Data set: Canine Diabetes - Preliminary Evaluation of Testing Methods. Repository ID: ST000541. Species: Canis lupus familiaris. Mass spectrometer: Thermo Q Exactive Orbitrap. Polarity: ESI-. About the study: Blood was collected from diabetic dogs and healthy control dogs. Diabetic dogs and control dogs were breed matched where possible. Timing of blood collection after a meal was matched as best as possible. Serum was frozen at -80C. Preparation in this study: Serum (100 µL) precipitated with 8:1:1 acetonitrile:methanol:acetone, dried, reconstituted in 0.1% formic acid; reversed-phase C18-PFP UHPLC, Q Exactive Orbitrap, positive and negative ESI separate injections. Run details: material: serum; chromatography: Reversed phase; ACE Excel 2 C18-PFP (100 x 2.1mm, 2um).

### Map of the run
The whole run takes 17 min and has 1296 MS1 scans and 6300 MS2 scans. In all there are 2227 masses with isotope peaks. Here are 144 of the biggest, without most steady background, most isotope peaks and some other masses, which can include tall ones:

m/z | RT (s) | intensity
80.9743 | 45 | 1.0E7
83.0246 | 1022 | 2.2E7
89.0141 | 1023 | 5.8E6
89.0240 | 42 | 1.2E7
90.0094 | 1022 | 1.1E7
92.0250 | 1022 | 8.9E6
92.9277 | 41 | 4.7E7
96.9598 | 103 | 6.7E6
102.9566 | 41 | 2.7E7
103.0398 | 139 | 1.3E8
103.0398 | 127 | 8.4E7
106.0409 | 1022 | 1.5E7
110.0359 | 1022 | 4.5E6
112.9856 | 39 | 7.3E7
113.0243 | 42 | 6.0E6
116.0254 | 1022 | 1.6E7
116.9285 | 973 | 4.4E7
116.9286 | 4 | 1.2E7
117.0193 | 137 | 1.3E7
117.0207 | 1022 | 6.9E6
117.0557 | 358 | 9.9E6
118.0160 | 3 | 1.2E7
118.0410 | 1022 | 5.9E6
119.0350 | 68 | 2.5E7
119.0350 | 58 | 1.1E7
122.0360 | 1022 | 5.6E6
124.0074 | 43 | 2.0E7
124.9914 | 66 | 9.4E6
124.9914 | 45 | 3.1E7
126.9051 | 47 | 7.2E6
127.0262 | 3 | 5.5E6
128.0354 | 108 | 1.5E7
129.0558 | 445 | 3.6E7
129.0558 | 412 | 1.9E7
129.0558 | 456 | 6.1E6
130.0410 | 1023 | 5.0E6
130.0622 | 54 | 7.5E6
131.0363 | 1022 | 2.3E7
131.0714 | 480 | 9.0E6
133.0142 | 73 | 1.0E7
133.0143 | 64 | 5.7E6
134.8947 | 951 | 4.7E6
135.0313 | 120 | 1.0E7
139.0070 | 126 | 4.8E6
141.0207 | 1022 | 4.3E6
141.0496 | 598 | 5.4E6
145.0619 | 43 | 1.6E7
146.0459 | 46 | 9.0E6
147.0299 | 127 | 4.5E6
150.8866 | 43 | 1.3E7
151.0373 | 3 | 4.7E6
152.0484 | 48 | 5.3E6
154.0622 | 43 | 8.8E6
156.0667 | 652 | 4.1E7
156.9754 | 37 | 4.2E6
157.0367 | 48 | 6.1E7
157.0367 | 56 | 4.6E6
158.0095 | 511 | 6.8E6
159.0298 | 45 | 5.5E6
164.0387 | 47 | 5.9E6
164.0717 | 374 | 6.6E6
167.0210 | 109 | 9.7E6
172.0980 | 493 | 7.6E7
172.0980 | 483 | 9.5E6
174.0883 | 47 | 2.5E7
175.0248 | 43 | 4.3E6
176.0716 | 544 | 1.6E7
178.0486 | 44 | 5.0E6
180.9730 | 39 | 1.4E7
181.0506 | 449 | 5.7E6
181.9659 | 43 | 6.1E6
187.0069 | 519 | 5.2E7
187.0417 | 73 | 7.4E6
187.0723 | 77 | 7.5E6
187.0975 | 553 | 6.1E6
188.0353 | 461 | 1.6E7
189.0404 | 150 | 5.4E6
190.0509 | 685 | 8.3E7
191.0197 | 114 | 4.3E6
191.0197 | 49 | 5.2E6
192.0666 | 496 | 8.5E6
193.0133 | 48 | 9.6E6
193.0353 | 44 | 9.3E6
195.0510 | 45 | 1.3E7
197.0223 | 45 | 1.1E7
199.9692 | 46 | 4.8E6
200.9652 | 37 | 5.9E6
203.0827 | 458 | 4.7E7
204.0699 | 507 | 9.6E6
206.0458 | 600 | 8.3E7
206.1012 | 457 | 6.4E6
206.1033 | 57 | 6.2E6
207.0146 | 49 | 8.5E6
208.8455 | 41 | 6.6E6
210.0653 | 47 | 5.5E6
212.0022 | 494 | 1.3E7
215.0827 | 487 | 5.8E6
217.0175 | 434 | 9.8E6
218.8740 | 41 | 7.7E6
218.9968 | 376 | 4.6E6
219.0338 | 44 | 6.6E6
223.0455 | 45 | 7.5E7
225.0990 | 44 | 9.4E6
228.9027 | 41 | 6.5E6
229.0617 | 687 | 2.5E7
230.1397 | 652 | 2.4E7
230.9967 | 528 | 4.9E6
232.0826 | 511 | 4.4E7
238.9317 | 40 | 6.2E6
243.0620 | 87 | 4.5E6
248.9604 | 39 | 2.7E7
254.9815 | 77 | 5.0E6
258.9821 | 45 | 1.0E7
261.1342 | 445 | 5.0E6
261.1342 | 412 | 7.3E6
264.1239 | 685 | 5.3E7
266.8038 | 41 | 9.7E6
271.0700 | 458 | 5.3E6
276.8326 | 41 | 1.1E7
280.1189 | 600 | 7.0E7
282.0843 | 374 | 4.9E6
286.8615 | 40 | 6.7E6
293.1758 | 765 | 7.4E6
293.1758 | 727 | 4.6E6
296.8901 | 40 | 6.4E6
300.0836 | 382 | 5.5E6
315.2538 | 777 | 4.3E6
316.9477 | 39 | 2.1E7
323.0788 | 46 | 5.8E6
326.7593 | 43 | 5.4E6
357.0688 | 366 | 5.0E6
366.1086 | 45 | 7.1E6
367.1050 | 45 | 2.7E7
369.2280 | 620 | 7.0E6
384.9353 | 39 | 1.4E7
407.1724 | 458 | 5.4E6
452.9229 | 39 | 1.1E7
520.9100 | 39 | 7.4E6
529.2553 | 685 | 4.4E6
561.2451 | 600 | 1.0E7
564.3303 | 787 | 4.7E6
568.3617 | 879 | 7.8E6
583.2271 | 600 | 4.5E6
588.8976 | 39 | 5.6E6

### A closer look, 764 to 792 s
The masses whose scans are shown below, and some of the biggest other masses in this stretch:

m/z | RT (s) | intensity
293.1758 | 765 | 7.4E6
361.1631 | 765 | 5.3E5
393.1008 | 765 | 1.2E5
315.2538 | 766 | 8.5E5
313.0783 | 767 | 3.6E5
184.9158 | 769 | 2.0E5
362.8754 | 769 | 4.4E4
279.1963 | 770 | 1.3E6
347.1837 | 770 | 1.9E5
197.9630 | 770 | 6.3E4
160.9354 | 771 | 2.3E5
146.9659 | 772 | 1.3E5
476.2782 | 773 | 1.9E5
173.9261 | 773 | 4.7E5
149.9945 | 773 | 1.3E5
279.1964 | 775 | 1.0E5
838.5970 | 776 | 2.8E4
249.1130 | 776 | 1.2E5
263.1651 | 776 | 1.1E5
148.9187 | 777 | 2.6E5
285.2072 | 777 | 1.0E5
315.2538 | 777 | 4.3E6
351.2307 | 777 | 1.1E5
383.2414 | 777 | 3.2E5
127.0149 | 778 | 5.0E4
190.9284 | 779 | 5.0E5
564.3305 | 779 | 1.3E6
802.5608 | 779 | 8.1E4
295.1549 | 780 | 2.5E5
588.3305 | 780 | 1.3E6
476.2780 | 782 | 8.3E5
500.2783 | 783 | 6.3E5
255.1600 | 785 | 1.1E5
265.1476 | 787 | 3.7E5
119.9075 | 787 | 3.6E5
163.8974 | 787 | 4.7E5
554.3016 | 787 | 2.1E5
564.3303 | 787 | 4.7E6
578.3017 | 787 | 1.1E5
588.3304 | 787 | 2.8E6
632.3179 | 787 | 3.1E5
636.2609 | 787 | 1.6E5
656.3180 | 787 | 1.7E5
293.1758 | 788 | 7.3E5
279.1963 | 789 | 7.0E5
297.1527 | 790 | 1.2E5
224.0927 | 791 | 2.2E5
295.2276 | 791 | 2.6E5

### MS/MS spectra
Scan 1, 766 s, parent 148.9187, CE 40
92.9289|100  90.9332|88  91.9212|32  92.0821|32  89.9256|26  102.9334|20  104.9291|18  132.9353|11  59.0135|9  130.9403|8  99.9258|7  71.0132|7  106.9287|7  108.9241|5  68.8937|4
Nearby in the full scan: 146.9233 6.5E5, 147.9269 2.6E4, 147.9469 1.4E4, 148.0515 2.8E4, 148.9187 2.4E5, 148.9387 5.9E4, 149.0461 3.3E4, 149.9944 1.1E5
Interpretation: Reads as inorganic or metal-containing ion. Confidence 0.80.

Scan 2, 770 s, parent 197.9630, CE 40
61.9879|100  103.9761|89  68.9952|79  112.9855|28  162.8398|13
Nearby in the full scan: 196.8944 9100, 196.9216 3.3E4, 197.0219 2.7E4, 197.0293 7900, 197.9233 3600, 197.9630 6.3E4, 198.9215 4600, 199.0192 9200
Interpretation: Likely salt cluster ion: C2NO5F3Na-. Confidence 0.97.

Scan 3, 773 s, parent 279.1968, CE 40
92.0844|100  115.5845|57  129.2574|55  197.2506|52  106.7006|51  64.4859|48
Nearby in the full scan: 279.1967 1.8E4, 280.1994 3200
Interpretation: Ion formula probably C17H27O3-. This scan alone may not settle the call. Much of the strong signal is not assigned to this ion.

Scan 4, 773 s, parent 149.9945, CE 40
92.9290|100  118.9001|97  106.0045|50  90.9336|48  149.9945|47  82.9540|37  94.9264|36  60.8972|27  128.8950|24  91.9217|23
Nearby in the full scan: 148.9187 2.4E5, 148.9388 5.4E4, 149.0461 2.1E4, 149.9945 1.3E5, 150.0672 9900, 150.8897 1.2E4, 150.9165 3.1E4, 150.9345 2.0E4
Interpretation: Reads as inorganic or metal-containing ion. Confidence 0.80.

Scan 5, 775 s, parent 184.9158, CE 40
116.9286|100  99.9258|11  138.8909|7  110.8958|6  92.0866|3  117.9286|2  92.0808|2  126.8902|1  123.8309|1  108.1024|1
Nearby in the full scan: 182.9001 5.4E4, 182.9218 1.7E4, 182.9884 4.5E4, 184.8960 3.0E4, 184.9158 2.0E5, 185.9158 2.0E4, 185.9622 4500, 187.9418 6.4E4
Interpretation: Reads as inorganic or metal-containing ion. Confidence 0.80.

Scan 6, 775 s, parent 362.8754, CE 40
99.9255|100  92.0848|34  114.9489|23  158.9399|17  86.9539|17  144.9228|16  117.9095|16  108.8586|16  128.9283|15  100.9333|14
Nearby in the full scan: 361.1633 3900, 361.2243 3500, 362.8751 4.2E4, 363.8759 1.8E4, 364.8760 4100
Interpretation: Reads as inorganic or metal-containing ion. Confidence 0.80.

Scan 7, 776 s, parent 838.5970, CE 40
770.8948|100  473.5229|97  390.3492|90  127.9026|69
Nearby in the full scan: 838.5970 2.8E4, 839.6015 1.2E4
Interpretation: Ion formula probably C47H85NO9P-.

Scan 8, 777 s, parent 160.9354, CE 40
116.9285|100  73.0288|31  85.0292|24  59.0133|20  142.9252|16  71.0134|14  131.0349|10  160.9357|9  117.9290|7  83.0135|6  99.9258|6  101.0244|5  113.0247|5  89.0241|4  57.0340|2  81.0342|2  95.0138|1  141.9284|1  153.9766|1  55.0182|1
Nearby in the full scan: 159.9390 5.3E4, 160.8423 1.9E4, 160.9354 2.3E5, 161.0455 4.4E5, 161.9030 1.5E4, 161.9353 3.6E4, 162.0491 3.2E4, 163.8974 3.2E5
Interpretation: Reads as inorganic or metal-containing ion. Confidence 0.80. The spectrum may be mixed.

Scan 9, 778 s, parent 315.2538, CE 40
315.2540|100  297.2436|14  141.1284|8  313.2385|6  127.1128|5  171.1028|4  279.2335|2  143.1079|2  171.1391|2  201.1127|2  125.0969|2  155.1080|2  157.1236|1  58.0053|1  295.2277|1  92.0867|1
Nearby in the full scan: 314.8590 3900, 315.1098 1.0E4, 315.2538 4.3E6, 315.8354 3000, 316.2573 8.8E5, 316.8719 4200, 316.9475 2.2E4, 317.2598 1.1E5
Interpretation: Neutral formula C18H36O4 ([M-H]-); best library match 9,10-Dihydroxystearic acid, SMILES CCCCCCCCC(O)C(O)CCCCCCCC(=O)O. Lipid shorthand: FA 18:0;O2. The spectrum does not place double bonds or branches.
Fragment ions:
- m/z 315.2540 precursor
- m/z 297.2436 C18H33O3- (loss of H2O)
- m/z 279.2335 C18H31O2- (loss of 2 H2O)
- m/z 201.1127 C10H17O4- (loss of C8H18)
- m/z 171.1391 C10H19O2- (loss of C8H16O2)
- m/z 171.1028 C9H15O3- (loss of C9H20O)
- m/z 155.1080 C9H15O2- (loss of C9H20O2)
- m/z 141.1284 C9H17O- (loss of C9H18O3)
- m/z 127.1128 C8H15O- (loss of C10H20O3)

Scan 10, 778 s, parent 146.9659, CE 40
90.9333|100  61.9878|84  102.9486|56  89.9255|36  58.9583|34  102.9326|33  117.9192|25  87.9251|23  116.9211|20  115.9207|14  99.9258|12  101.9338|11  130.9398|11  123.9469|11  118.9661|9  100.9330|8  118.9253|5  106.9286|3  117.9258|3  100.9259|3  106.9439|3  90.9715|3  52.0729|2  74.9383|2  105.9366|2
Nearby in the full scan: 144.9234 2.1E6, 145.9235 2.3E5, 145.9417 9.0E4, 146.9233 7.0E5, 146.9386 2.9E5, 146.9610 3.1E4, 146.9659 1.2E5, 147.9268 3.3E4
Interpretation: Reads as inorganic or metal-containing ion. Confidence 0.80. The spectrum may be mixed.

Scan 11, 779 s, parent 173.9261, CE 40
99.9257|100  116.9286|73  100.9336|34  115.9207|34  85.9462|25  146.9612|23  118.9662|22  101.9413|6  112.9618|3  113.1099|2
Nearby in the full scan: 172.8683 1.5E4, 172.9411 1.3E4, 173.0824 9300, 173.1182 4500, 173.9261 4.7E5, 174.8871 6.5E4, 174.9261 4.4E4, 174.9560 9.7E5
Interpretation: Reads as inorganic or metal-containing ion. Confidence 0.80.

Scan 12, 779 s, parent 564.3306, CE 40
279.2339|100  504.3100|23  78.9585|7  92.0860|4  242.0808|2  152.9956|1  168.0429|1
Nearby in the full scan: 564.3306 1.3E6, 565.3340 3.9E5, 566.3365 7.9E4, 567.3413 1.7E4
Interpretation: Level 3: LPC 18:2 | C26H50NO7P | [M+HCOO]-. Double-bond position and branching are not determined.
Fragment ions:
- m/z 504.3100 C25H47NO7P- (loss of C2H4O2)
- m/z 279.2339 C18H31O2-
- m/z 78.9585 O3P-

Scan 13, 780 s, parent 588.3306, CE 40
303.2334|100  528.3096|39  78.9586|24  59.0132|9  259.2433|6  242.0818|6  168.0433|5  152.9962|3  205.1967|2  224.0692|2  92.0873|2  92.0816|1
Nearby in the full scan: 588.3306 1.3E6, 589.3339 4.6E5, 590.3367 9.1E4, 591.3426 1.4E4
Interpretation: lysophosphatidylcholine; LPC 20:4; C28H50NO7P; [M+HCOO]-.
Fragment ions:
- m/z 528.3096 C27H47NO7P- (loss of C2H4O2)
- m/z 303.2334 C20H31O2-
- m/z 259.2433 C19H31-
- m/z 242.0818 C14H12NO3-
- m/z 168.0433 C4H11NO4P-
- m/z 78.9586 O3P-
- m/z 59.0132 C2H3O2-

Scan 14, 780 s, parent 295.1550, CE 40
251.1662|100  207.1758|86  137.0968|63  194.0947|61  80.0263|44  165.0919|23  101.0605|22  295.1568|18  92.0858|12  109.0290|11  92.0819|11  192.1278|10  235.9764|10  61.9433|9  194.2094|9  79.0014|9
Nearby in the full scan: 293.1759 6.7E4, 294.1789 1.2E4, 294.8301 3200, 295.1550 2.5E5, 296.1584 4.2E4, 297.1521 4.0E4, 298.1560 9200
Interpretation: Likely formula C16H24O5 ([M-H]-, ion C16H23O5-). Confidence 0.98.
Fragment ions:
- m/z 295.1568 precursor
- m/z 251.1662 C15H23O3- (loss of CO2)
- m/z 207.1758 C14H23O- (loss of C2O4)
- m/z 194.0947 C11H14O3-•
- m/z 165.0919 C10H13O2- (loss of C6H10O3)
- m/z 137.0968 C9H13O- (loss of C7H10O4)
- m/z 109.0290 C6H5O2- (loss of C10H18O3)
- m/z 101.0605 C5H9O2- (loss of C11H14O3)
- m/z 80.0263 C5H4O-•

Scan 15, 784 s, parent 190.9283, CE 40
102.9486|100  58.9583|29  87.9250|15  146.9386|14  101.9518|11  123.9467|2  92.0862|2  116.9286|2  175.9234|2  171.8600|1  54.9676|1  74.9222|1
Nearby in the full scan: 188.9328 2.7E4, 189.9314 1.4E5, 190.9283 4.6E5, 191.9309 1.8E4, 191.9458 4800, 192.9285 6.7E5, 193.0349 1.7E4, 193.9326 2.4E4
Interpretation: Reads as inorganic or metal-containing ion. Confidence 0.80.

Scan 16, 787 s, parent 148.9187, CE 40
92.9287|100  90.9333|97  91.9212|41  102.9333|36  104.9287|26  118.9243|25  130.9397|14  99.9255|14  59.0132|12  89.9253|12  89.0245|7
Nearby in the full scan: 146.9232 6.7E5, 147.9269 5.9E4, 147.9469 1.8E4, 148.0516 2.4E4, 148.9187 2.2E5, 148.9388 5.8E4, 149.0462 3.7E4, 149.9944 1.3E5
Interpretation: Reads as inorganic or metal-containing ion. Confidence 0.80.

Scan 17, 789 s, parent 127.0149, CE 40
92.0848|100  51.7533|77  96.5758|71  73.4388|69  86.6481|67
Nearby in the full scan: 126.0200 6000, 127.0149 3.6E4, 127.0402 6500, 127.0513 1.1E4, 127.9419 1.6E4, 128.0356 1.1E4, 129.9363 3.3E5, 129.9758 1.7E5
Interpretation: Ion formula probably C4H3N2O3-. This scan alone may not settle the call. Much of the strong signal is not assigned to this ion.

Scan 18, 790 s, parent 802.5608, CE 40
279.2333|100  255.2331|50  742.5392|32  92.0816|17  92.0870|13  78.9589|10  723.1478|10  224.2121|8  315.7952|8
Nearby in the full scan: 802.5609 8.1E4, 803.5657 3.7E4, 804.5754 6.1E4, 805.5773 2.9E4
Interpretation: Level 3: PC 16:0_18:2 | C42H80NO8P | [M+HCOO]-.
Fragment ions:
- m/z 742.5392 C41H77NO8P- (loss of C2H4O2)
- m/z 279.2333 C18H31O2-
- m/z 255.2331 C16H31O2-
- m/z 78.9589 O3P-

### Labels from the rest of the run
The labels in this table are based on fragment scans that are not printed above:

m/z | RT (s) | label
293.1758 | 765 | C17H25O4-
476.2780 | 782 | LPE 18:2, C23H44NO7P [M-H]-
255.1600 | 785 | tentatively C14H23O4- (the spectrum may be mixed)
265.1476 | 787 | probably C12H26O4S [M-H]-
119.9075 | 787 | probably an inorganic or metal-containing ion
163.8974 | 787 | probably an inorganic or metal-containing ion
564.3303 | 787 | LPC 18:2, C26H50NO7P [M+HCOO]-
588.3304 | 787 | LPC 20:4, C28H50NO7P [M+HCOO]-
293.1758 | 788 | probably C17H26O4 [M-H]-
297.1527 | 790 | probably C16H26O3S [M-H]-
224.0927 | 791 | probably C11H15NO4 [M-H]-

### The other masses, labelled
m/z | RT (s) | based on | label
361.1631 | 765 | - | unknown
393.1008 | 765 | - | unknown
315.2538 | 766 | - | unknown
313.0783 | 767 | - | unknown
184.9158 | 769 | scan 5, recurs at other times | probably an inorganic or metal-containing ion (perhaps background, or a peak's tail)
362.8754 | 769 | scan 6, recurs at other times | probably an inorganic or metal-containing ion (perhaps background, or a peak's tail)
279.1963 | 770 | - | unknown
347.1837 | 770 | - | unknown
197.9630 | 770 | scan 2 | probably a salt cluster ion
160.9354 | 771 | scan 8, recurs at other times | probably an inorganic or metal-containing ion (perhaps background, or a peak's tail)
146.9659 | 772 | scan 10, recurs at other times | probably an inorganic or metal-containing ion (perhaps background, or a peak's tail)
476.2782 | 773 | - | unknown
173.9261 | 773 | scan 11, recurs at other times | probably an inorganic or metal-containing ion (perhaps background, or a peak's tail)
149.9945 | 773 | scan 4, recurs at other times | probably an inorganic or metal-containing ion (perhaps background, or a peak's tail)
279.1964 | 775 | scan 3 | tentatively C17H27O3- (the spectrum may be mixed)
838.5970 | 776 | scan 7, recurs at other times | tentatively C47H85NO9P- (perhaps background, or a peak's tail)
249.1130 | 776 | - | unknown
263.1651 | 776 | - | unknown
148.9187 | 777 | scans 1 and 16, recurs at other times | probably an inorganic or metal-containing ion (perhaps background, or a peak's tail)
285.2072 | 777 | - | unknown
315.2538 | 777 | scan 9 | putatively 9,10-Dihydroxystearic acid or an isomer, C18H36O4 [M-H]-
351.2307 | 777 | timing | probably [M+Cl]- of the molecule that gives 315.2538 (putatively 9,10-Dihydroxystearic acid or an isomer)
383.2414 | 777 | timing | probably [M-H+HCOONa]- of the molecule that gives 315.2538 (putatively 9,10-Dihydroxystearic acid or an isomer)
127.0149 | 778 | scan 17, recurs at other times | tentatively C4H3N2O3- (the spectrum may be mixed) (perhaps background, or a peak's tail)
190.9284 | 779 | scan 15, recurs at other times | probably an inorganic or metal-containing ion (perhaps background, or a peak's tail)
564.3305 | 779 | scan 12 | LPC 18:2, C26H50NO7P [M+HCOO]-
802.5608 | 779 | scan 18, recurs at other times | PC 16:0_18:2, C42H80NO8P [M+HCOO]- (perhaps background, or a peak's tail)
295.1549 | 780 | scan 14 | probably C16H24O5 [M-H]-
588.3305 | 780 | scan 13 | LPC 20:4, C28H50NO7P [M+HCOO]-
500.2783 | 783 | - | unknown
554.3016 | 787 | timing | probably [M+Cl]- of the molecule that gives 564.3303 (LPC 18:2)
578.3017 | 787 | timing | probably [M+Cl]- of the molecule that gives 588.3304 (LPC 20:4)
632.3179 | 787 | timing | probably [M+HCOO+HCOONa]- of the molecule that gives 564.3303 (LPC 18:2)
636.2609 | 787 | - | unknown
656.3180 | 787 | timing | probably [M+HCOO+HCOONa]- of the molecule that gives 588.3304 (LPC 20:4)
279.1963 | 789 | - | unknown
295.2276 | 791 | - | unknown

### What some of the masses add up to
- At 777 s, 3 masses probably come from one molecule, putatively 9,10-Dihydroxystearic acid or an isomer (C18H36O4): 315.2538 [M-H]-, 351.2307 [M+Cl]- and 383.2414 [M-H+HCOONa]-.
- At 787 s, 3 masses probably come from one molecule, LPC 18:2 (C26H50NO7P): 564.3303 [M+HCOO]-, 554.3016 [M+Cl]- and 632.3179 [M+HCOO+HCOONa]-.
- At 787 s, 3 masses probably come from one molecule, LPC 20:4 (C28H50NO7P): 588.3304 [M+HCOO]-, 578.3017 [M+Cl]- and 656.3180 [M+HCOO+HCOONa]-.